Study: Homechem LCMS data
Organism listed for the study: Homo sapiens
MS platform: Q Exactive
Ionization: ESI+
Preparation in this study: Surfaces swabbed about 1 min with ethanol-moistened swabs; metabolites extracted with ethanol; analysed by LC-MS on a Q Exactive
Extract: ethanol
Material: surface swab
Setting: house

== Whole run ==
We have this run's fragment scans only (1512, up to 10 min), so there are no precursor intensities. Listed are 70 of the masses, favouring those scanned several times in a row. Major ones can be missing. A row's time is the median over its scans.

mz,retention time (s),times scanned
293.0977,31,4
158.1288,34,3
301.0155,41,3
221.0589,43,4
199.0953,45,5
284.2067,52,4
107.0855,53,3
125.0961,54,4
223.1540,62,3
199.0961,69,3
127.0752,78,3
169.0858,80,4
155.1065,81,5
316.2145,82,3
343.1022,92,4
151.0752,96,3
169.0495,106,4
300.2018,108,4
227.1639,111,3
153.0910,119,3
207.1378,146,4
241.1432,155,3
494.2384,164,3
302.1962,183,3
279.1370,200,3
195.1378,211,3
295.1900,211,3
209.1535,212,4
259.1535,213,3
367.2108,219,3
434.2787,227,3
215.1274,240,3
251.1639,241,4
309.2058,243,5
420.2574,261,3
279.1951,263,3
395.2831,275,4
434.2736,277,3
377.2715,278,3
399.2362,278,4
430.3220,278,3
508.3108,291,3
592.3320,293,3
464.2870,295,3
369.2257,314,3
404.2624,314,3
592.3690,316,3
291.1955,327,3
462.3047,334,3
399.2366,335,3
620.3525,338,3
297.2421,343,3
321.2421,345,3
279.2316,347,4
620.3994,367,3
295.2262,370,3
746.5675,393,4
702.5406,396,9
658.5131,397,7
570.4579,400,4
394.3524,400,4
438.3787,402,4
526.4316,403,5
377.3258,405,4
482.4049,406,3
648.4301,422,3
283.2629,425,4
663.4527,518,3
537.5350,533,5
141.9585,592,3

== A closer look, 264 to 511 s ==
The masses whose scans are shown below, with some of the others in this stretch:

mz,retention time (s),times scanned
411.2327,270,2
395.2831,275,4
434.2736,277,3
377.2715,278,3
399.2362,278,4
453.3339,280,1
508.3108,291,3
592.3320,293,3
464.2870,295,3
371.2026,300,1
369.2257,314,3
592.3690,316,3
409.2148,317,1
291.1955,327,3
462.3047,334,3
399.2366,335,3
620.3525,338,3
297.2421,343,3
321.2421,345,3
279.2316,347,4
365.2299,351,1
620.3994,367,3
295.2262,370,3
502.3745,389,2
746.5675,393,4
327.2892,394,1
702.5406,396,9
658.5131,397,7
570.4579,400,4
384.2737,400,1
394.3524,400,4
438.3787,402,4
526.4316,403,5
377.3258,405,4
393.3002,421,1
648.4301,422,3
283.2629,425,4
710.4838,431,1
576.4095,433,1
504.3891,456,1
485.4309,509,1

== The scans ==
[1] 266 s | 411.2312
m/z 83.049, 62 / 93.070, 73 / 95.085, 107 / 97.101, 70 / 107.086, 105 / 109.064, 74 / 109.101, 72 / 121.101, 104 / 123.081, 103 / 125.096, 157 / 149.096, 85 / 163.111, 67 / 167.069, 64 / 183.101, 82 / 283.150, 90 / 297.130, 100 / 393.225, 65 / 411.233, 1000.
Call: Low-mass fragments fit 149.096 C10H13O+, 123.081 C8H11O+, 121.101 C9H13+, 109.101 C8H13+, 109.064 C7H9O+, 107.086 C8H11+, 97.101 C7H13+, 95.085 C7H11+, 93.070 C7H9+, 83.049 C5H7O+.

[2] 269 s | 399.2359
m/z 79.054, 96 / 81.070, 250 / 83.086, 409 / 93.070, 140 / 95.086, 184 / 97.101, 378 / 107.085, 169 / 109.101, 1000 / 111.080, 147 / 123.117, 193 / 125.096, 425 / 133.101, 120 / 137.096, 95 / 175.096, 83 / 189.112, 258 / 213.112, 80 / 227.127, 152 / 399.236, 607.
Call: Tentative composition C21H35O7+. Another ion of the same compound would help confirm this.
Peaks: 79.054 = C6H7+; 81.070 = C6H9+; 83.086 = C6H11+; 93.070 = C7H9+; 95.086 = C7H11+; 97.101 = C7H13+; 107.085 = C8H11+; 109.101 = C8H13+; 111.080 = C7H11O+; 123.117 = C9H15+; 133.101 = C10H13+; 137.096 = C9H13O+; 175.096 = C8H15O4+; 189.112 = C9H17O4+; 213.112 = C11H17O4+; 227.127 = C12H19O4+; 399.236 = precursor

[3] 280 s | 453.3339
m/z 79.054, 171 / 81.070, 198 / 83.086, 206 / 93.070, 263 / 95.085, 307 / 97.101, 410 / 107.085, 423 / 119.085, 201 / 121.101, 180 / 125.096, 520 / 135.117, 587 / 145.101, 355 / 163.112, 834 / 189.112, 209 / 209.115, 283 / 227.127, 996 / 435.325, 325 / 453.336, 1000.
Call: Tentative composition C30H45O3+.
Peaks: 79.054 = C6H7+; 81.070 = C6H9+; 83.086 = C6H11+; 93.070 = C7H9+; 95.085 = C7H11+; 97.101 = C7H13+; 107.085 = C8H11+; 119.085 = C9H11+; 121.101 = C9H13+; 135.117 = C10H15+; 145.101 = C11H13+; 163.112 = C11H15O+; 435.325 = C30H43O2+ loss of H2O; 453.336 = precursor

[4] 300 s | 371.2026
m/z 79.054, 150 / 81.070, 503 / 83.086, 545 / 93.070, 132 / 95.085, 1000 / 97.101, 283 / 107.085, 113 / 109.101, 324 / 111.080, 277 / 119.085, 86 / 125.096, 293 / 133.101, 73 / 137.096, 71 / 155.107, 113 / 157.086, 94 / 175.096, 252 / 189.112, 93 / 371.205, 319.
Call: Low-mass fragments fit 157.086 C8H13O3+, 155.107 C9H15O2+, 137.096 C9H13O+, 133.101 C10H13+, 119.085 C9H11+, 111.080 C7H11O+, 109.101 C8H13+, 107.085 C8H11+, 97.101 C7H13+, 95.085 C7H11+, 93.070 C7H9+, 83.086 C6H11+, 81.070 C6H9+, 79.054 C6H7+. Candidate ion formulas, none certain: C14H31N2O9+ 0.34.

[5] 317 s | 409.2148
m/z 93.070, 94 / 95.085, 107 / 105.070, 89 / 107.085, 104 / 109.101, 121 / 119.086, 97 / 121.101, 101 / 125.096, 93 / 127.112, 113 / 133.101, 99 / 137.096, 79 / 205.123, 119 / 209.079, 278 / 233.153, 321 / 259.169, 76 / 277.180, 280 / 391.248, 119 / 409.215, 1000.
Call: Low-mass fragments fit 137.096 C9H13O+, 133.101 C10H13+, 127.112 C8H15O+, 121.101 C9H13+, 119.086 C9H11+, 109.101 C8H13+, 107.085 C8H11+, 105.070 C8H9+, 95.085 C7H11+, 93.070 C7H9+.

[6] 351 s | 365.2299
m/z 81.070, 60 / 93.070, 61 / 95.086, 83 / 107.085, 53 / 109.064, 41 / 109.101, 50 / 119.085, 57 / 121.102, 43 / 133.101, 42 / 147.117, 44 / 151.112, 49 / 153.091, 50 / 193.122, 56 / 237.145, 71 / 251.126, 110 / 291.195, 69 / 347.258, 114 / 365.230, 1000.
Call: Composition C19H34NaO5+; not identified further. Another ion of the same compound would help confirm this.
Peaks: 81.070 = C6H9+; 93.070 = C7H9+; 95.086 = C7H11+; 107.085 = C8H11+; 109.064 = C7H9O+; 109.101 = C8H13+; 119.085 = C9H11+; 121.102 = C9H13+; 133.101 = C10H13+; 147.117 = C11H15+; 151.112 = C10H15O+; 153.091 = C9H13O2+; 193.122 = C12H17O2+; 251.126 = C12H20NaO4+; 291.195 = C18H27O3+; 365.230 = precursor

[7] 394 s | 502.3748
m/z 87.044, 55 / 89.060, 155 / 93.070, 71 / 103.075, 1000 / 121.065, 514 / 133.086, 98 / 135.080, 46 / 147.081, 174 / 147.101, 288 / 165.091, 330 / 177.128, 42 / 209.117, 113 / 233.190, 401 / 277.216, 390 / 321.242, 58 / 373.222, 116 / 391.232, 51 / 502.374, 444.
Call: Ion C27H52NO7+, likely [M+NH4]+ of C27H48O7; structure open.
Ranked candidates for C27H48O7 [M+NH4]+: COCCOCCOCCOCCOCCOCCOc1ccc(C(C)(C)CC(C)(C)C)cc1 (in silico), p=0.19; CCCCCCCCc1ccc(OCCOCCOCCOCCOCCOCCOC)cc1, p=0.06; other, p=0.75
Peaks: 87.044 = C4H7O2+; 93.070 = C7H9+; 103.075 = C5H11O2+; 121.065 = C8H9O+; 147.081 = C10H11O+; 147.101 = C7H15O3+; 165.091 = C10H13O2+; 177.128 = C12H17O+; 209.117 = C12H17O3+; 233.190 = C16H25O+; 373.222 = C19H33O7+; 502.374 = precursor

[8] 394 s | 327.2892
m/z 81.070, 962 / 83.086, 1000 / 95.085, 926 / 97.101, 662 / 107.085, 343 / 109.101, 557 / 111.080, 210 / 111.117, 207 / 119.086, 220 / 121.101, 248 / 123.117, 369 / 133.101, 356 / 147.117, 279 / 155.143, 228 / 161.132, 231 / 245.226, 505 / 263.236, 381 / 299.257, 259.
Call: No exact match. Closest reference: FA 18:2 ethyl ester ([M+H]+ 309.2788), shifted by +18.0106 (+H2O). Ion formula C20H39O3+. Probably water added: a hydrated form, or a less dehydrated ion of the same compound; the site is not known. Treat the relationship as a lead only.
Peaks: 81.070 = C6H9+; 83.086 = C6H11+; 95.085 = C7H11+; 97.101 = C7H13+; 107.085 = C8H11+; 109.101 = C8H13+; 111.080 = C7H11O+; 111.117 = C8H15+; 119.086 = C9H11+; 121.101 = C9H13+; 123.117 = C9H15+; 133.101 = C10H13+; 147.117 = C11H15+; 155.143 = C10H19O+; 161.132 = C12H17+; 245.226 = C18H29+; 263.236 = C18H31O+

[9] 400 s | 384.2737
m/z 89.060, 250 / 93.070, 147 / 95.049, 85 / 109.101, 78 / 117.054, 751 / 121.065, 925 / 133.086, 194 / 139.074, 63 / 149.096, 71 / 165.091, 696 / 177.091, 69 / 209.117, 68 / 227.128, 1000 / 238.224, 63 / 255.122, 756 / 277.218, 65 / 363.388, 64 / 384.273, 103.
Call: Ion C21H38NO5+, likely [M+NH4]+ of C21H34O5; structure open.
Peaks: 93.070 = C7H9+; 95.049 = C6H7O+; 109.101 = C8H13+; 117.054 = C5H9O3+; 121.065 = C8H9O+; 139.074 = C8H11O2+; 149.096 = C10H13O+; 165.091 = C10H13O2+; 177.091 = C11H13O2+; 209.117 = C12H17O3+; 227.128 = C12H19O4+; 255.122 = C13H19O5+; 384.273 = precursor

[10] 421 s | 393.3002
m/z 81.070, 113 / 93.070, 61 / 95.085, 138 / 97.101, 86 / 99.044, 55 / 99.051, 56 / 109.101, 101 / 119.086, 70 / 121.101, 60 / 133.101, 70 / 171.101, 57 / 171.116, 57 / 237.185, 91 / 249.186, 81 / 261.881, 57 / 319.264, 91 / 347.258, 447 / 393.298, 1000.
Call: Tentative composition C24H41O4+.
Ranked candidates for C24H40O4 [M+H]+: C=C1CCCC2C1(C)CCC(C)C2(C)CCC1(C)CCC(C(C)C(=O)O)OO1, p=0.15; Muqubilin, CC(=CCCC1(C)CCC(C(C)C(=O)O)OO1)CCC1=C(C)CCCC1(C)C, p=0.06; Mycaperoxide H, CC(C(=O)O)C1CCC(C)(CCC2(C)C3=CCCC(C)(C)C3CCC2C)OO1, p=0.04; other, p=0.75
Peaks: 81.070 = C6H9+; 93.070 = C7H9+; 95.085 = C7H11+; 97.101 = C7H13+; 99.044 = C5H7O2+; 109.101 = C8H13+; 119.086 = C9H11+; 121.101 = C9H13+; 133.101 = C10H13+; 171.101 = C9H15O3+; 171.116 = C13H15+; 237.185 = C15H25O2+; 249.186 = C16H25O2+; 319.264 = C21H35O2+ loss of C3H6O2; 347.258 = C22H35O3+ loss of C2H6O; 393.298 = precursor

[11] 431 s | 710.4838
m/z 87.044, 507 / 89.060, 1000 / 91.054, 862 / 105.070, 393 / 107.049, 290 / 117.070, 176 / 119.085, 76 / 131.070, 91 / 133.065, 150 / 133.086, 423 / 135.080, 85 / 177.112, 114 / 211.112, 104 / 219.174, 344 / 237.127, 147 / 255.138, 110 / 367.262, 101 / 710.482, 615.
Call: Tentative composition C39H68NO10+.
Peaks: 87.044 = C4H7O2+; 91.054 = C7H7+; 105.070 = C8H9+; 107.049 = C7H7O+; 117.070 = C9H9+; 119.085 = C9H11+; 131.070 = C6H11O3+; 133.065 = C9H9O+; 211.112 = C15H15O+; 219.174 = C15H23O+; 237.127 = C17H17O+; 255.138 = C17H19O2+; 367.262 = C25H35O2+; 710.482 = precursor

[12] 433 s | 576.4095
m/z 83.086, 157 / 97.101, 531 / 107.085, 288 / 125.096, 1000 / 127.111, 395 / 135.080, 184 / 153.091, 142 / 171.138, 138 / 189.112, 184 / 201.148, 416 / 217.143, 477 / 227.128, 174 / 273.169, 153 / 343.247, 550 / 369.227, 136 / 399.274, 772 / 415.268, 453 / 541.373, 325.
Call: Ion C30H58NO9+, likely [M+NH4]+ of C30H54O9; structure open.
Peaks: 83.086 = C6H11+; 97.101 = C7H13+; 107.085 = C8H11+; 127.111 = C8H15O+; 153.091 = C9H13O2+; 171.138 = C10H19O2+; 189.112 = C9H17O4+; 201.148 = C11H21O3+; 217.143 = C11H21O4+; 227.128 = C12H19O4+; 273.169 = C14H25O5+; 343.247 = C19H35O5+; 399.274 = C22H39O6+; 415.268 = C22H39O7+; 541.373 = C30H53O8+ loss of H2O + NH3

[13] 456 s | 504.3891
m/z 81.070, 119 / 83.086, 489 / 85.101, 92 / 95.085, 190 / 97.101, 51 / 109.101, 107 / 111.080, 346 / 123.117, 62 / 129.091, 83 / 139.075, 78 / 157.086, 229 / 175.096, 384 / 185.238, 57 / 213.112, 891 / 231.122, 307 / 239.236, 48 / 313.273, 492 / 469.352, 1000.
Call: Composition C27H54NO7+; not identified further.
Peaks: 81.070 = C6H9+; 83.086 = C6H11+; 85.101 = C6H13+; 95.085 = C7H11+; 97.101 = C7H13+; 109.101 = C8H13+; 111.080 = C7H11O+; 123.117 = C9H15+; 129.091 = C7H13O2+; 139.075 = C8H11O2+; 157.086 = C8H13O3+; 175.096 = C8H15O4+; 213.112 = C11H17O4+; 231.122 = C11H19O5+; 239.236 = C16H31O+; 313.273 = C19H37O3+; 469.352 = C27H49O6+ loss of H2O + NH3

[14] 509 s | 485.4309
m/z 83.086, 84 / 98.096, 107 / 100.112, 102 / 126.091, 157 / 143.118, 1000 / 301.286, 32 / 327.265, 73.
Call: Composition C28H57N2O4+; not identified further.
Peaks: 83.086 = C6H11+; 98.096 = C6H12N+; 100.112 = C6H14N+; 126.091 = C7H12NO+; 143.118 = C7H15N2O+; 327.265 = C18H35N2O3+

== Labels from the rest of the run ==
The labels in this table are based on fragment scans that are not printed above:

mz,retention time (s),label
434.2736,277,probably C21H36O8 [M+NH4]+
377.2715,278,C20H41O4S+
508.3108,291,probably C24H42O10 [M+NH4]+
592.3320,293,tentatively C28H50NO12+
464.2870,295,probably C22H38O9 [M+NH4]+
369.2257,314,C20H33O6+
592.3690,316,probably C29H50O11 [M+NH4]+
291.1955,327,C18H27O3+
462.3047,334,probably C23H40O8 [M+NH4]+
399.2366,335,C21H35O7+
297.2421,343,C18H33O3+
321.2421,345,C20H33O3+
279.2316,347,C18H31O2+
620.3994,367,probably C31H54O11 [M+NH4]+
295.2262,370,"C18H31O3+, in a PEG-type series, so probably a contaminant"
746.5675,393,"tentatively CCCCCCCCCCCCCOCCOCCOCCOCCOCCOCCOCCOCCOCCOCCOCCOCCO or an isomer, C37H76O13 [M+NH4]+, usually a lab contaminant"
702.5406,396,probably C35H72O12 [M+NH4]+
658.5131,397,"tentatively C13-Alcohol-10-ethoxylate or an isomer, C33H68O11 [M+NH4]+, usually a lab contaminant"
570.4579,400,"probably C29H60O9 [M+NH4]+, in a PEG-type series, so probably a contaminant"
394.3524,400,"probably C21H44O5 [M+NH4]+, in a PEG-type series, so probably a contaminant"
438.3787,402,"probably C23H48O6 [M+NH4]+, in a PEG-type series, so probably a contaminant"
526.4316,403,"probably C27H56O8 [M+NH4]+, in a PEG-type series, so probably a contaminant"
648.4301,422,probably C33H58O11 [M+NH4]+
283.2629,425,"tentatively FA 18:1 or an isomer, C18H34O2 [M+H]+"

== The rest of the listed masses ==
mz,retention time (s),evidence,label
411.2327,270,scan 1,unknown
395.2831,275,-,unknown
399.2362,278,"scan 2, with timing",probably [M+H-H2O]+ of the molecule that gives 434.2736 (C21H36O8)
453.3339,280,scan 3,tentatively C30H45O3+
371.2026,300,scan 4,unknown
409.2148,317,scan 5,unknown
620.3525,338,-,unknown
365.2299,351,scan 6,probably C19H34NaO5+
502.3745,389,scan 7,"probably C27H48O7 [M+NH4]+, in a PEG-type series, so probably a contaminant"
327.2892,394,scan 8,C20H39O3+
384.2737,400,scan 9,probably C21H34O5 [M+NH4]+
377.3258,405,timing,"probably [M+H]+ of the molecule that gives 394.3524 (C21H44O5), in a PEG-type series, so probably a contaminant"
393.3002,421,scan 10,tentatively C24H41O4+
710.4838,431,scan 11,"tentatively C39H68NO10+, in a PEG-type series, so probably a contaminant"
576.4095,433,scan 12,probably C30H54O9 [M+NH4]+
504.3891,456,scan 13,C27H54NO7+
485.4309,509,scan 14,C28H57N2O4+

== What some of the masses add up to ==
- At 277 s, 2 masses probably come from one molecule, C21H36O8: 434.2736 [M+NH4]+ and 399.2362 [M+H-H2O]+.
- At 400 s, 2 masses probably come from one molecule, C21H44O5, in a PEG-type series, so probably a contaminant: 394.3524 [M+NH4]+ and 377.3258 [M+H]+.